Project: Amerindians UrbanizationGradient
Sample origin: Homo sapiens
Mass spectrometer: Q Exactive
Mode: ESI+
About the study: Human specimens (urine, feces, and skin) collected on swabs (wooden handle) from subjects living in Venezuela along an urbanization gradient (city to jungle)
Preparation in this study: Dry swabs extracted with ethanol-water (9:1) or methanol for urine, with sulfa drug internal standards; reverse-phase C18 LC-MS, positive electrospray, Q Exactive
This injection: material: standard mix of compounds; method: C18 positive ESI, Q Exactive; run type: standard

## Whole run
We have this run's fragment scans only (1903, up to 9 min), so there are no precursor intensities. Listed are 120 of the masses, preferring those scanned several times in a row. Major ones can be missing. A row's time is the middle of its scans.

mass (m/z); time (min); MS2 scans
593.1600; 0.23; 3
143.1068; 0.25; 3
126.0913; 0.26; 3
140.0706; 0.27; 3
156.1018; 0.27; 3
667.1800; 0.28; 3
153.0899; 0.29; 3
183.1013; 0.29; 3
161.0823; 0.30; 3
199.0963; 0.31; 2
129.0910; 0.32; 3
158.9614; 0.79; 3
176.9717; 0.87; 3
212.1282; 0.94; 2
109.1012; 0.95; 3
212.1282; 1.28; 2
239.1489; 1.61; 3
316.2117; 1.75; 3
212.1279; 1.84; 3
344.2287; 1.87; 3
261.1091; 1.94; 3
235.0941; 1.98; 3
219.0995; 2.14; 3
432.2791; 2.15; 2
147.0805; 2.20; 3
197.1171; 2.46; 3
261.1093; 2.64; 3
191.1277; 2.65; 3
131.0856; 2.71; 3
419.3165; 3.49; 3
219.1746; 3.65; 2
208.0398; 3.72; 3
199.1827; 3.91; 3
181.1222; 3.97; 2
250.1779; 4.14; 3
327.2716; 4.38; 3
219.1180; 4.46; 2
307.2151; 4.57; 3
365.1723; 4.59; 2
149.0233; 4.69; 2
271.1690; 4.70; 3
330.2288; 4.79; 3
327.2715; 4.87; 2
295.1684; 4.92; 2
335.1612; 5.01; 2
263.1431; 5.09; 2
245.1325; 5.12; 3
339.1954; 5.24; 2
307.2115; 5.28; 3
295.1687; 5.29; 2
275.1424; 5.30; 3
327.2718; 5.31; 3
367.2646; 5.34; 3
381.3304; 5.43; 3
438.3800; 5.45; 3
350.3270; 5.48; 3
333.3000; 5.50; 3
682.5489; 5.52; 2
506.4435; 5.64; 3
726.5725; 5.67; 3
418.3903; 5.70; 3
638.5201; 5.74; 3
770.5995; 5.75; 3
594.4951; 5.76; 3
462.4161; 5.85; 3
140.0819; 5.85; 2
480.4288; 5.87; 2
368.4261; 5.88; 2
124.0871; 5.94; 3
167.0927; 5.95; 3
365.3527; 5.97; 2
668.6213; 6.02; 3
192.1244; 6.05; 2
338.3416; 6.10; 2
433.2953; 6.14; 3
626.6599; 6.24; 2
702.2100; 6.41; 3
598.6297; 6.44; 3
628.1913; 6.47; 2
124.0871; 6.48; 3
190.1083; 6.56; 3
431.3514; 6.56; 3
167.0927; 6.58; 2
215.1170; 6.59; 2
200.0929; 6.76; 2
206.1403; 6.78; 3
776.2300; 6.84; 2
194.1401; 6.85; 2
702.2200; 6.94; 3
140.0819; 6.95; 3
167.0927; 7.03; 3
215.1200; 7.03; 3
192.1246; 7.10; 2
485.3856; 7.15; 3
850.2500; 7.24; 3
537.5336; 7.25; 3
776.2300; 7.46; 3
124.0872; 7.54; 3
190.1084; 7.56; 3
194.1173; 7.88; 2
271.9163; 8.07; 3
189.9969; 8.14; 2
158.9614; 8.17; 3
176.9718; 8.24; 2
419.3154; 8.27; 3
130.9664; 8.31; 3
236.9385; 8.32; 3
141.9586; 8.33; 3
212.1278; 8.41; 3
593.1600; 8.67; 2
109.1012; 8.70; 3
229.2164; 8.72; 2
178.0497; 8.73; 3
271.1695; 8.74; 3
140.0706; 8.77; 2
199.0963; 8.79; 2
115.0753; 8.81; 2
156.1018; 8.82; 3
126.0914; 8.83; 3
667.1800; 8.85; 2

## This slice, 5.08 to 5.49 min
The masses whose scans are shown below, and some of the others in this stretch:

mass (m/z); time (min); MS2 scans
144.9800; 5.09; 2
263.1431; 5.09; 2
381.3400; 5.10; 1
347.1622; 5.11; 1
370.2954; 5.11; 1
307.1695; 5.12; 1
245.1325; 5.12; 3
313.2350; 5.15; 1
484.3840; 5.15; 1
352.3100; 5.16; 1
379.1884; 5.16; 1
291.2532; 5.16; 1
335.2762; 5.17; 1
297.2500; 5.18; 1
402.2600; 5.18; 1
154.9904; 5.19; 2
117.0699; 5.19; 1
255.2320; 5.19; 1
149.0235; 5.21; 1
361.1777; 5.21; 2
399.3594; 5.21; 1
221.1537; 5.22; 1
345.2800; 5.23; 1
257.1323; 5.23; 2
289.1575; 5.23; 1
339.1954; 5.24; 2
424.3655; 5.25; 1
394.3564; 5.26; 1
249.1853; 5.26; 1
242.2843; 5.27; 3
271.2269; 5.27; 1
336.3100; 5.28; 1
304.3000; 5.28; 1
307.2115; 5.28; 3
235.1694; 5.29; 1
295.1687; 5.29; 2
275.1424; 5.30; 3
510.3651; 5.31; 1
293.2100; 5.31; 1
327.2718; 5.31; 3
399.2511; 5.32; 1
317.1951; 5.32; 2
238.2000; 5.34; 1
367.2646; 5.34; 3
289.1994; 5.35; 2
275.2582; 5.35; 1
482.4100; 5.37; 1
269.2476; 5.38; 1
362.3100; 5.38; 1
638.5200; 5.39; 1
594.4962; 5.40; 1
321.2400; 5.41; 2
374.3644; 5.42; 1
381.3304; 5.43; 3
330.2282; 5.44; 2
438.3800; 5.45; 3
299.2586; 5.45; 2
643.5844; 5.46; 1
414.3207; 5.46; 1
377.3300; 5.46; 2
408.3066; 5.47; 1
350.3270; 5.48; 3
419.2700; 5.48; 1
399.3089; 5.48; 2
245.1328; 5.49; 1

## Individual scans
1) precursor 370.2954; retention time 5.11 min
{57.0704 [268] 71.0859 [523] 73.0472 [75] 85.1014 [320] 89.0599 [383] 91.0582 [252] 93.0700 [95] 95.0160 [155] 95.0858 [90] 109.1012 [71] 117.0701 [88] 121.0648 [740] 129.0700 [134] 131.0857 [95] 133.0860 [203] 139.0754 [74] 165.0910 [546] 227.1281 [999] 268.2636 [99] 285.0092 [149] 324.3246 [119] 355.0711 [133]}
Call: Likely formula C21H36O4 ([M+NH4]+, ion C21H40NO4+).
Assigned peaks: 57.0704 C4H9+ | 71.0859 C5H11+ | 85.1014 C6H13+ | 93.0700 C7H9+ | 95.0858 C7H11+ | 109.1012 C8H13+ | 117.0701 C9H9+ | 121.0648 C8H9O+ | 129.0700 C10H9+ | 131.0857 C10H11+ | 139.0754 C8H11O2+ | 165.0910 C10H13O2+ | 227.1281 C12H19O4+ | 268.2636 C17H34NO+

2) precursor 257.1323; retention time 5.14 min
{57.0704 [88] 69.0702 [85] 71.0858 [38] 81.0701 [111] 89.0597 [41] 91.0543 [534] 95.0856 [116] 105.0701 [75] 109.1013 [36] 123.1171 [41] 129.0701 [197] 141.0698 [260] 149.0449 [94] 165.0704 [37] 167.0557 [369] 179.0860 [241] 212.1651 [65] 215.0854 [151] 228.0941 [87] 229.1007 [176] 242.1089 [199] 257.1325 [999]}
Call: Composition C20H17+; not identified further.
Assigned peaks: 57.0704 C4H9+ | 69.0702 C5H9+ | 81.0701 C6H9+ | 91.0543 C7H7+ | 105.0701 C8H9+ | 129.0701 C10H9+ | 141.0698 C11H9+ | 165.0704 C13H9+ (C7H8 lost) | 179.0860 C14H11+ (C6H6 lost) | 215.0854 C17H11+ (C3H6 lost) | 228.0941 C18H12+• | 229.1007 C18H13+ (C2H4 lost) | 242.1089 C19H14+• | 257.1325 C20H17+ precursor

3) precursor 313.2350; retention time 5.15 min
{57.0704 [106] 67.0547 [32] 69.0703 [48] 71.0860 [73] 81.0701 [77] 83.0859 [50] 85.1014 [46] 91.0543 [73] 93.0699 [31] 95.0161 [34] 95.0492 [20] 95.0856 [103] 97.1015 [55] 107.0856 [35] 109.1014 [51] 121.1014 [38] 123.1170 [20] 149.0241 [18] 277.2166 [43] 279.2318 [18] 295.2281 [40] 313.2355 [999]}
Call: Composition C18H33O4+; not identified further.
Assigned peaks: 57.0704 C4H9+ | 67.0547 C5H7+ | 69.0703 C5H9+ | 71.0860 C5H11+ | 81.0701 C6H9+ | 83.0859 C6H11+ | 85.1014 C6H13+ | 91.0543 C7H7+ | 93.0699 C7H9+ | 95.0492 C6H7O+ | 95.0856 C7H11+ | 97.1015 C7H13+ | 107.0856 C8H11+ | 109.1014 C8H13+ | 121.1014 C9H13+ | 123.1170 C9H15+ | 277.2166 C18H29O2+ (2 H2O lost) | 295.2281 C18H31O3+ (H2O lost) | 313.2355 C18H33O4+ precursor

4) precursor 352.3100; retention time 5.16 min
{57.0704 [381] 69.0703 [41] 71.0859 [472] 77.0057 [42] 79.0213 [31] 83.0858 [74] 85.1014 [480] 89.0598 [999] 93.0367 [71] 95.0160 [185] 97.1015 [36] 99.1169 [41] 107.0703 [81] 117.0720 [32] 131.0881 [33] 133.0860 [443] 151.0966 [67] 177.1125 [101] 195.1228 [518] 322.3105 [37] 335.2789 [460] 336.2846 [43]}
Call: Small ions: 107.0703 C4H11O3+, 89.0598 C4H9O2+, 85.1014 C6H13+, 83.0858 C6H11+, 71.0859 C5H11+, 57.0704 C4H9+.

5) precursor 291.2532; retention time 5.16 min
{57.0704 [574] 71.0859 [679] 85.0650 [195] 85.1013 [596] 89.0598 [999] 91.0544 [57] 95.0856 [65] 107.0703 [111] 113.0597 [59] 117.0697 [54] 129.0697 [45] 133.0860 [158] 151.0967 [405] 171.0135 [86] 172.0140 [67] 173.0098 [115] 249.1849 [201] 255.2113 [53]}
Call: Tentatively 2-[2-(2-decoxyethoxy)ethoxy]ethanol, CCCCCCCCCCOCCOCCOCCO or a related isomer (C16H34O4, [M+H]+). Likely class: Organooxygen compounds.
Assigned peaks: 57.0704 C4H9+ | 71.0859 C5H11+ | 85.0650 C5H9O+ | 85.1013 C6H13+ | 91.0544 C7H7+ | 95.0856 C7H11+ | 107.0703 C4H11O3+ | 113.0597 C6H9O2+ | 151.0967 C6H15O4+

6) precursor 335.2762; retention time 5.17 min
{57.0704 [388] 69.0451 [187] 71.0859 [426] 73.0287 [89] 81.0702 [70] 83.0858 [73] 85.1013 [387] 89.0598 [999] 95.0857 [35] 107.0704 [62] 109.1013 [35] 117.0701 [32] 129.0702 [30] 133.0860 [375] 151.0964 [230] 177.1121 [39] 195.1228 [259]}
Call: Small ions: 107.0704 C4H11O3+, 89.0598 C4H9O2+, 85.1013 C6H13+, 83.0858 C6H11+, 81.0702 C6H9+, 73.0287 C3H5O2+, 71.0859 C5H11+, 69.0451 C3H5N2+, 57.0704 C4H9+.

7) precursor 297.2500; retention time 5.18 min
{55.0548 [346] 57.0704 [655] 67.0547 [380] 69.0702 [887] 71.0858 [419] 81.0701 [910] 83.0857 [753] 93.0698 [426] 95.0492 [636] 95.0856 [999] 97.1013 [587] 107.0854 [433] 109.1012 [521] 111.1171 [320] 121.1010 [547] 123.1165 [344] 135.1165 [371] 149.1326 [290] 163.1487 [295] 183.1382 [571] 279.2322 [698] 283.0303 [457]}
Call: Small ions: 97.1013 C7H13+, 95.0856 C7H11+, 93.0698 C7H9+, 83.0857 C6H11+, 81.0701 C6H9+, 71.0858 C5H11+, 69.0702 C5H9+, 67.0547 C5H7+, 57.0704 C4H9+, 55.0548 C4H7+.

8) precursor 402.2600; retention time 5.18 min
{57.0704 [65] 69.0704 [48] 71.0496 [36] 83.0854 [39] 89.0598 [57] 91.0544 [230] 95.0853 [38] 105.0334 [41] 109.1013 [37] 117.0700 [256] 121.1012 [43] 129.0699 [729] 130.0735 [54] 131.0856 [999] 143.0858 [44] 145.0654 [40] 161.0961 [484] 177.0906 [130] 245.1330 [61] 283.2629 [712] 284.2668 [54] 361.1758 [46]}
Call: Ranked ion formulas (unconfirmed): C19H36N3O6+, score 0.20. Small ions: 131.0856 C10H11+, 129.0699 C10H9+, 117.0700 C9H9+, 91.0544 C7H7+, 89.0598 C4H9O2+, 57.0704 C4H9+.

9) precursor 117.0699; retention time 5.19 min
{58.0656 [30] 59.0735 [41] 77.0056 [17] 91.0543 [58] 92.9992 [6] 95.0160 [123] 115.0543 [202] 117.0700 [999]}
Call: Composition C9H9+; not identified further.

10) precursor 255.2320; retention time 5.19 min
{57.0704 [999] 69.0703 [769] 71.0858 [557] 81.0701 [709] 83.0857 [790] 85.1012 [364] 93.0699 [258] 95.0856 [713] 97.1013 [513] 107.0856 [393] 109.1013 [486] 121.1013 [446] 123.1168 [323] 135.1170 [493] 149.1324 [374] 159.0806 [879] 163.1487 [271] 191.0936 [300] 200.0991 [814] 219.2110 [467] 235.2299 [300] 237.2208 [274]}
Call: Composition C16H31O2+; not identified further.
Assigned peaks: 57.0704 C4H9+ | 69.0703 C5H9+ | 71.0858 C5H11+ | 81.0701 C6H9+ | 83.0857 C6H11+ | 85.1012 C6H13+ | 93.0699 C7H9+ | 95.0856 C7H11+ | 97.1013 C7H13+ | 107.0856 C8H11+ | 109.1013 C8H13+ | 121.1013 C9H13+ | 123.1168 C9H15+ | 135.1170 C10H15+ | 219.2110 C16H27+ (2 H2O lost) | 237.2208 C16H29O+ (H2O lost)

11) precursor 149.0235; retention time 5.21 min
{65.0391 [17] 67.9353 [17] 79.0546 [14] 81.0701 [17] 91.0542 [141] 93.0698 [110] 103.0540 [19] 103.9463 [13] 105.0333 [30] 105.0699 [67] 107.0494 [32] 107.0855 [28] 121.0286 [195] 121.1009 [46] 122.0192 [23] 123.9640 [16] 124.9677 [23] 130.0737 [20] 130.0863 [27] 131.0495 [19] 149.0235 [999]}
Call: Composition C8H5O3+; not identified further. Possibly formed in the source.

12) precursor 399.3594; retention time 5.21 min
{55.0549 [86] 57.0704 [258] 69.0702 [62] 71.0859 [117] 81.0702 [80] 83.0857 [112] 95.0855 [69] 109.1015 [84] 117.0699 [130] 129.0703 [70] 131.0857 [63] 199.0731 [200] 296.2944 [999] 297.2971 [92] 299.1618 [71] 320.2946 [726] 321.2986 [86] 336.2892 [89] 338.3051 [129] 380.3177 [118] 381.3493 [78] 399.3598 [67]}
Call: Likely pendecamaine, CCCCCCCCCCCCCCCC(=O)NCCC[N+](C)(C)CC(=O)[O-] or a close isomer (C23H46N2O3, [M+H]+).
Assigned peaks: 55.0549 C4H7+ | 57.0704 C4H9+ | 69.0702 C5H9+ | 71.0859 C5H11+ | 81.0702 C6H9+ | 83.0857 C6H11+ | 95.0855 C7H11+ | 109.1015 C8H13+ | 117.0699 C9H9+ | 129.0703 C10H9+ | 131.0857 C10H11+ | 296.2944 C19H38NO+ | 320.2946 C21H38NO+ | 336.2892 C21H38NO2+ | 338.3051 C21H40NO2+ (C2H7NO lost) | 381.3493 C23H45N2O2+ (H2O lost) | 399.3598 C23H47N2O3+ precursor

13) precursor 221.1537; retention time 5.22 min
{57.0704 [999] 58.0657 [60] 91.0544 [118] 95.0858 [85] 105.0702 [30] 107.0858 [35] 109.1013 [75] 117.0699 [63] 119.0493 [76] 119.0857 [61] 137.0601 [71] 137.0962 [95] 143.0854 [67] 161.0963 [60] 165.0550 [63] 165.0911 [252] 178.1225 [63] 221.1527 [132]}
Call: Tentatively 2,6-Di-tert-butyl-1,4-benzoquinone, CC(C)(C)C1=CC(=O)C=C(C(C)(C)C)C1=O (C14H20O2, [M+H]+).
Assigned peaks: 57.0704 C4H9+ | 91.0544 C7H7+ | 95.0858 C7H11+ | 109.1013 C8H13+ | 117.0699 C9H9+ | 119.0493 C8H7O+ | 119.0857 C9H11+ | 137.0601 C8H9O2+ (C6H12 lost) | 137.0962 C9H13O+ (C5H8O lost) | 143.0854 C11H11+ | 161.0963 C11H13O+ (C3H8O lost) | 165.0911 C10H13O2+ (C4H8 lost) | 221.1527 C14H21O2+ precursor
Ranked candidates for C14H20O2 [M+H]+: 2,6-Di-tert-butyl-1,4-benzoquinone, CC(C)(C)C1=CC(=O)C=C(C(C)(C)C)C1=O (0.59) | CC(C)(C)C1=CC(=O)C(C(C)(C)C)=CC1=O (0.13) | 3,5-Di-tert-butyl-o-benzoquinone, CC(C)(C)C1=CC(=O)C(=O)C(C(C)(C)C)=C1 (0.05) | not listed (0.23)

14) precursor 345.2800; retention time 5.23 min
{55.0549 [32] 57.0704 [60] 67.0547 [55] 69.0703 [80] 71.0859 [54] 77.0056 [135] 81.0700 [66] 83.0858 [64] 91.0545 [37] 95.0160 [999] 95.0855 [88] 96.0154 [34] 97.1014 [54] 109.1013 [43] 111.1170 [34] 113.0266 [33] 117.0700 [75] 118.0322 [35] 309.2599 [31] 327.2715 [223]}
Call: Small ions: 117.0700 C9H9+, 97.1014 C7H13+, 95.0855 C7H11+, 83.0858 C6H11+, 81.0700 C6H9+, 71.0859 C5H11+, 69.0703 C5H9+, 67.0547 C5H7+, 57.0704 C4H9+.

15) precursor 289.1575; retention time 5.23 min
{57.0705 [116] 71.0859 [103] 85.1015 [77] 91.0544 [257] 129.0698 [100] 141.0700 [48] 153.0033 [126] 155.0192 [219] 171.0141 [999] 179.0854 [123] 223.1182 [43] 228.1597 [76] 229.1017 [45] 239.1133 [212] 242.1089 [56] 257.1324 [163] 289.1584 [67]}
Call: Precursor loses CH4O to 257.1324. Small ions: 129.0698 C10H9+, 91.0544 C7H7+, 85.1015 C6H13+, 71.0859 C5H11+, 57.0705 C4H9+.

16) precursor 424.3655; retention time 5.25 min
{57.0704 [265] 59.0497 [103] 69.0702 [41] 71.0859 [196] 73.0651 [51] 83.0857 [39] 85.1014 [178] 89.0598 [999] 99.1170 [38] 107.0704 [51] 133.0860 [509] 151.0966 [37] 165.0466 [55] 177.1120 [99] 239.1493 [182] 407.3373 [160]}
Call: Tentatively Laureth-5, CCCCCCCCCCCCOCCOCCOCCOCCOCCO or a related isomer (C22H46O6, [M+NH4]+).
Assigned peaks: 57.0704 C4H9+ | 59.0497 C3H7O+ | 69.0702 C5H9+ | 71.0859 C5H11+ | 73.0651 C4H9O+ | 85.1014 C6H13+ | 107.0704 C4H11O3+ | 239.1493 C10H23O6+ | 407.3373 C22H47O6+ (NH3 lost)

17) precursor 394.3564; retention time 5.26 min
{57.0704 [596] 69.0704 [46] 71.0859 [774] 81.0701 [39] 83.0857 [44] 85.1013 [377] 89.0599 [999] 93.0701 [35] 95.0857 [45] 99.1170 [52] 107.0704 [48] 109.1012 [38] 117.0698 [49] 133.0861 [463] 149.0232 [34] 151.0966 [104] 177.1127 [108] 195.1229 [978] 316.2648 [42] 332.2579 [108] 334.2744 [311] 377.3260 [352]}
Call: Likely formula C21H44O5 ([M+NH4]+, ion C21H48NO5+). Likely class: Organooxygen compounds.
Assigned peaks: 57.0704 C4H9+ | 69.0704 C5H9+ | 71.0859 C5H11+ | 83.0857 C6H11+ | 85.1013 C6H13+ | 95.0857 C7H11+ | 99.1170 C7H15+ | 107.0704 C4H11O3+ | 117.0698 C9H9+ | 151.0966 C6H15O4+ | 195.1229 C8H19O5+ | 377.3260 C21H45O5+ (NH3 lost)

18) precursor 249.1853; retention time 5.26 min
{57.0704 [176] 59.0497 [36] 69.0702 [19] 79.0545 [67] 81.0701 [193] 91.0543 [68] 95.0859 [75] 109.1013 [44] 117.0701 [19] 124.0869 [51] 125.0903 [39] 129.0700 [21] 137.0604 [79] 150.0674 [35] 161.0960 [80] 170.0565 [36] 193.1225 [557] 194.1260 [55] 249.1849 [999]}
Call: Likely formula C16H24O2 ([M+H]+, ion C16H25O2+).
Assigned peaks: 57.0704 C4H9+ | 59.0497 C3H7O+ | 79.0545 C6H7+ | 81.0701 C6H9+ | 91.0543 C7H7+ | 95.0859 C7H11+ | 109.1013 C8H13+ | 137.0604 C8H9O2+ | 161.0960 C11H13O+ (C5H12O lost) | 193.1225 C12H17O2+ (C4H8 lost) | 249.1849 C16H25O2+ precursor
Ranked candidates for C16H24O2 [M+H]+: 3',5'-Bis(tert-butyl)-4'-hydroxyacetophenone, CC(=O)c1cc(C(C)(C)C)c(O)c(C(C)(C)C)c1 (0.35) | not listed (0.65)

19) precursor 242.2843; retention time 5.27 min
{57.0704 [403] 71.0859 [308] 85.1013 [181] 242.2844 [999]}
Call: Composition C16H36N+; not identified further. Likely class: Organonitrogen compounds.
Assigned peaks: 57.0704 C4H9+ | 71.0859 C5H11+ | 85.1013 C6H13+ | 242.2844 C16H36N+ precursor

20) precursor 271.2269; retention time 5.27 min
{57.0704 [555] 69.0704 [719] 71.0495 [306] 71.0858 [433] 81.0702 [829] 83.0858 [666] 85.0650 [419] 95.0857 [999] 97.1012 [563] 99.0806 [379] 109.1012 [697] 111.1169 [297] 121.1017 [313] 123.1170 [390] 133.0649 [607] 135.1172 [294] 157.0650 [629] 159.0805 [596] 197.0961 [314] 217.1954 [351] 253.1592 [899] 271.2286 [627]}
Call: Composition C16H31O3+; not identified further.
Assigned peaks: 57.0704 C4H9+ | 69.0704 C5H9+ | 71.0495 C4H7O+ | 71.0858 C5H11+ | 81.0702 C6H9+ | 83.0858 C6H11+ | 85.0650 C5H9O+ | 95.0857 C7H11+ | 97.1012 C7H13+ | 99.0806 C6H11O+ | 109.1012 C8H13+ | 111.1169 C8H15+ | 121.1017 C9H13+ | 123.1170 C9H15+ | 135.1172 C10H15+ | 217.1954 C16H25+ (3 H2O lost) | 271.2286 C16H31O3+ precursor

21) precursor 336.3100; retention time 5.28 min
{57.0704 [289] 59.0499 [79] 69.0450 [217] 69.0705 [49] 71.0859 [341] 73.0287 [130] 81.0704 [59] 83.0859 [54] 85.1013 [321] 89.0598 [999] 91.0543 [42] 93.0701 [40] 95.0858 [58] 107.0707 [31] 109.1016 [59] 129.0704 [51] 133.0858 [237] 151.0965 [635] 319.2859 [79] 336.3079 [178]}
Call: Likely Triethylene Glycol Monododecyl Ether, CCCCCCCCCCCCOCCOCCOCCO or a close isomer (C18H38O4, [M+NH4]+). Likely class: Organooxygen compounds.
Assigned peaks: 57.0704 C4H9+ | 59.0499 C3H7O+ | 69.0705 C5H9+ | 71.0859 C5H11+ | 73.0287 C3H5O2+ | 81.0704 C6H9+ | 83.0859 C6H11+ | 85.1013 C6H13+ | 91.0543 C7H7+ | 93.0701 C7H9+ | 95.0858 C7H11+ | 109.1016 C8H13+ | 151.0965 C6H15O4+ | 319.2859 C18H39O4+ (NH3 lost) | 336.3079 C18H42NO4+ precursor

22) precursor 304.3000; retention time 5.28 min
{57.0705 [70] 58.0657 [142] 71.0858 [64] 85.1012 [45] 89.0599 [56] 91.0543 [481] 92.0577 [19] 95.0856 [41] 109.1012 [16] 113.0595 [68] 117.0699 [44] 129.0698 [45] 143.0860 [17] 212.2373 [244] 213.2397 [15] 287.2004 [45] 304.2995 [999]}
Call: Likely Benzododecinium, CCCCCCCCCCCC[N+](C)(C)Cc1ccccc1 or a close isomer (C21H38N, [M]+).
Assigned peaks: 57.0705 C4H9+ | 58.0657 C3H8N+ | 71.0858 C5H11+ | 85.1012 C6H13+ | 91.0543 C7H7+ | 95.0856 C7H11+ | 117.0699 C9H9+ | 212.2373 C14H30N+ (C7H8 lost) | 304.2995 C21H38N+ precursor

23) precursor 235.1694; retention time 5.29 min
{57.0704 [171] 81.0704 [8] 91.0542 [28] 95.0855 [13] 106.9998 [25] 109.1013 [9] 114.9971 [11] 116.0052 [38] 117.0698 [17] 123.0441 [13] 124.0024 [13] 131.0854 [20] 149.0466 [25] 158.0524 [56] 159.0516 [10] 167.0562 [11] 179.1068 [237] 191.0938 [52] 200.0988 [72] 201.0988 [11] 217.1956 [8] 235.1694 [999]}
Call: Composition C15H23O2+; not identified further.
Assigned peaks: 57.0704 C4H9+ | 91.0542 C7H7+ | 95.0855 C7H11+ | 117.0698 C9H9+ | 123.0441 C7H7O2+ | 131.0854 C10H11+ | 179.1068 C11H15O2+ (C4H8 lost) | 235.1694 C15H23O2+ precursor
Ranked candidates for C15H22O2 [M+H]+: Petasol, C=C(C)C1CC2(C)C(=CC1=O)CCC(O)C2C (0.16) | 3,5-Ditert-butyl-4-hydroxybenzaldehyde, CC(C)(C)c1cc(C=O)cc(C(C)(C)C)c1O (0.16) | 3,5-Di-tert-butylsalicylaldehyde, CC(C)(C)c1cc(C=O)c(O)c(C(C)(C)C)c1 (0.04) | not listed (0.64)

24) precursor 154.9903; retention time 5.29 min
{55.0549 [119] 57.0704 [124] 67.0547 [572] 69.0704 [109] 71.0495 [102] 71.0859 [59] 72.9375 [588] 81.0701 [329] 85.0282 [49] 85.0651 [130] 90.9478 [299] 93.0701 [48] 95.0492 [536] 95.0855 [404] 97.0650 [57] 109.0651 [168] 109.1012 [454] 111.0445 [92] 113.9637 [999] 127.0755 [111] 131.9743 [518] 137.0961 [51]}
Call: Reads as iron adduct ion (FeC4H7N2O+). This scan alone may not settle the call.

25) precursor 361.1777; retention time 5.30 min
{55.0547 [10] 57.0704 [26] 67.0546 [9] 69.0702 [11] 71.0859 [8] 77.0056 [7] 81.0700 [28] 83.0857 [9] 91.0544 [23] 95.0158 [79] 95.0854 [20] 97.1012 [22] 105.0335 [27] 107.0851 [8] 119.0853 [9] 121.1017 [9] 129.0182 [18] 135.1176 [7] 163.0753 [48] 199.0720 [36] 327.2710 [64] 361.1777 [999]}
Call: Ion formula probably C22H26NaO3+. This ion alone may not settle the call.
Assigned peaks: 55.0547 C4H7+ | 57.0704 C4H9+ | 67.0546 C5H7+ | 69.0702 C5H9+ | 71.0859 C5H11+ | 81.0700 C6H9+ | 83.0857 C6H11+ | 91.0544 C7H7+ | 95.0854 C7H11+ | 97.1012 C7H13+ | 105.0335 C7H5O+ | 107.0851 C8H11+ | 119.0853 C9H11+ | 121.1017 C9H13+ | 135.1176 C10H15+ | 163.0753 C10H11O2+ | 199.0720 C11H12NaO2+ | 361.1777 C22H26NaO3+ precursor

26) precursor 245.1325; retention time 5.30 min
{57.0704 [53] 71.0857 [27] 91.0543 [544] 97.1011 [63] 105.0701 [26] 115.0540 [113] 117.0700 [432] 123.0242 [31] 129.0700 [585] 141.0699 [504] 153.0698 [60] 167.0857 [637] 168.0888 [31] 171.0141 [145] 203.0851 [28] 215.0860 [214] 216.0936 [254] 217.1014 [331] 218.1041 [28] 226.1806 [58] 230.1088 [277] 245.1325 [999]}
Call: Composition C19H17+; not identified further.
Assigned peaks: 57.0704 C4H9+ | 91.0543 C7H7+ | 105.0701 C8H9+ | 115.0540 C9H7+ | 117.0700 C9H9+ | 129.0700 C10H9+ | 141.0699 C11H9+ | 153.0698 C12H9+ (C7H8 lost) | 167.0857 C13H11+ (C6H6 lost) | 203.0851 C16H11+ (C3H6 lost) | 215.0860 C17H11+ (C2H6 lost) | 216.0936 C17H12+• | 217.1014 C17H13+ (C2H4 lost) | 230.1088 C18H14+• | 245.1325 C19H17+ precursor

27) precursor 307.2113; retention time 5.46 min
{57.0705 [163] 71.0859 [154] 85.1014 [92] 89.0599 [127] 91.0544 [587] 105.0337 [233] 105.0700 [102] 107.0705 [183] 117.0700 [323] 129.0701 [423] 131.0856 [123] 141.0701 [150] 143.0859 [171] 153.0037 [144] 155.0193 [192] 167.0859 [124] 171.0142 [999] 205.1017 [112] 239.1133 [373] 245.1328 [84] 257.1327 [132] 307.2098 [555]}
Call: Small ions: 107.0705 C4H11O3+, 105.0700 C8H9+, 91.0544 C7H7+, 89.0599 C4H9O2+, 85.1014 C6H13+, 71.0859 C5H11+, 57.0705 C4H9+.

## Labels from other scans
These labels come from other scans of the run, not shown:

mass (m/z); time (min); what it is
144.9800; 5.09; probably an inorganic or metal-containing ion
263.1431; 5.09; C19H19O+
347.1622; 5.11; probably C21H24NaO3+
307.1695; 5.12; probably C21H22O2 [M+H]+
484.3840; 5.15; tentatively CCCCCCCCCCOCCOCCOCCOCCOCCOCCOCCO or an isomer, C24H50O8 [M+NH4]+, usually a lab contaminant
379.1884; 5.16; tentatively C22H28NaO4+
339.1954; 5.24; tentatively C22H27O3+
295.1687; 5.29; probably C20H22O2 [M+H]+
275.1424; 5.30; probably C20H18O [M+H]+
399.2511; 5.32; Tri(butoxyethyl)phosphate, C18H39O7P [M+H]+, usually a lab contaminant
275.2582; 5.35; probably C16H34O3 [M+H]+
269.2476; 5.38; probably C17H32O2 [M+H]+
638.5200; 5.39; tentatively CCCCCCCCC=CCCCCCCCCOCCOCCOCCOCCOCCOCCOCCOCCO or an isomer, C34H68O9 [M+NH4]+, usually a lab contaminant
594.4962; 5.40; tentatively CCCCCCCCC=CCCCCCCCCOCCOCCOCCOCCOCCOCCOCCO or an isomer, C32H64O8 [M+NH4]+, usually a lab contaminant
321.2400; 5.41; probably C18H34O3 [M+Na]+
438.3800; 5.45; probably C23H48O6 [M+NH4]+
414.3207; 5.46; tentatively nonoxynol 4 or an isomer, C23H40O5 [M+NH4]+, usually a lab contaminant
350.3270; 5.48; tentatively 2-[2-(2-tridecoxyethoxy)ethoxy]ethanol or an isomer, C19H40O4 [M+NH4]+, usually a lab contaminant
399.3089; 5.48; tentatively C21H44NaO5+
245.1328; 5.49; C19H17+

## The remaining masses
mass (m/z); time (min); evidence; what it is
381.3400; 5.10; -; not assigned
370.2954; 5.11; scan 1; probably C21H36O4 [M+NH4]+
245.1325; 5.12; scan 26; C19H17+
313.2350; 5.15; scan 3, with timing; C18H33O4+, though it may just be [M+Na]+ of the molecule that gives 291.2532 (tentatively 2-[2-(2-decoxyethoxy)ethoxy]ethanol or an isomer), usually a lab contaminant
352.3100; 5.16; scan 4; not assigned
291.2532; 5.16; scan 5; tentatively 2-[2-(2-decoxyethoxy)ethoxy]ethanol or an isomer, C16H34O4 [M+H]+, usually a lab contaminant
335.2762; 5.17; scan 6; not assigned
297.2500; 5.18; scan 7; not assigned
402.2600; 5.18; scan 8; not assigned
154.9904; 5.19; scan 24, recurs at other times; probably an iron adduct ion (perhaps background, or a peak's tail)
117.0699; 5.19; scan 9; probably C9H9+
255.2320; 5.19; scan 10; C16H31O2+
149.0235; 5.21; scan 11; probably C8H5O3+
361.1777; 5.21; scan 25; tentatively C22H26NaO3+
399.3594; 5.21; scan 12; likely pendecamaine or an isomer, C23H46N2O3 [M+H]+, usually a lab contaminant
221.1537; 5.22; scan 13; tentatively 2,6-Di-tert-butyl-1,4-benzoquinone, C14H20O2 [M+H]+, usually a lab contaminant
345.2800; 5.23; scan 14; not assigned
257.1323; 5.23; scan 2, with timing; probably [M+H-H2O]+ of the molecule that gives 275.1424 (C20H18O)
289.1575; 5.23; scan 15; not assigned
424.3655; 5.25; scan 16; tentatively Laureth-5 or an isomer, C22H46O6 [M+NH4]+, usually a lab contaminant
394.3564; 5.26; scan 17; probably C21H44O5 [M+NH4]+
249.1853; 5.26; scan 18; probably C16H24O2 [M+H]+
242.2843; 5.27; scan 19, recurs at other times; C16H36N+ (perhaps background, or a peak's tail)
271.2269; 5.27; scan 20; C16H31O3+
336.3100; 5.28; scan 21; likely Triethylene Glycol Monododecyl Ether or an isomer, C18H38O4 [M+NH4]+, usually a lab contaminant
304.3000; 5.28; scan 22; likely Benzododecinium or an isomer, C21H38N [M]+, usually a lab contaminant
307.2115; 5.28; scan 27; not assigned
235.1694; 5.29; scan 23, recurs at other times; C15H23O2+ (perhaps background, or a peak's tail)
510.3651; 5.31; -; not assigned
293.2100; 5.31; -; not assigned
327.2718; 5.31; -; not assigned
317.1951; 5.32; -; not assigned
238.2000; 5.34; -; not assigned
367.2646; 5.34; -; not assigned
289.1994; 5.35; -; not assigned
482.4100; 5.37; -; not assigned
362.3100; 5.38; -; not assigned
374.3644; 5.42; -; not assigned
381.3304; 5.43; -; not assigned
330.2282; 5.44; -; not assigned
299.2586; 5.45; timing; probably [M+H]+ of the molecule that gives 321.2400 (C18H34O3)
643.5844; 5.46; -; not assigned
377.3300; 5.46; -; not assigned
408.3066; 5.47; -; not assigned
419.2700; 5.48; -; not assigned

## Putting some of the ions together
- At 5.30 min, 2 masses probably come from one molecule, C20H18O: 275.1424 [M+H]+ and 257.1323 [M+H-H2O]+.
- At 5.41 min, 2 masses probably come from one molecule, C18H34O3: 321.2400 [M+Na]+ and 299.2586 [M+H]+.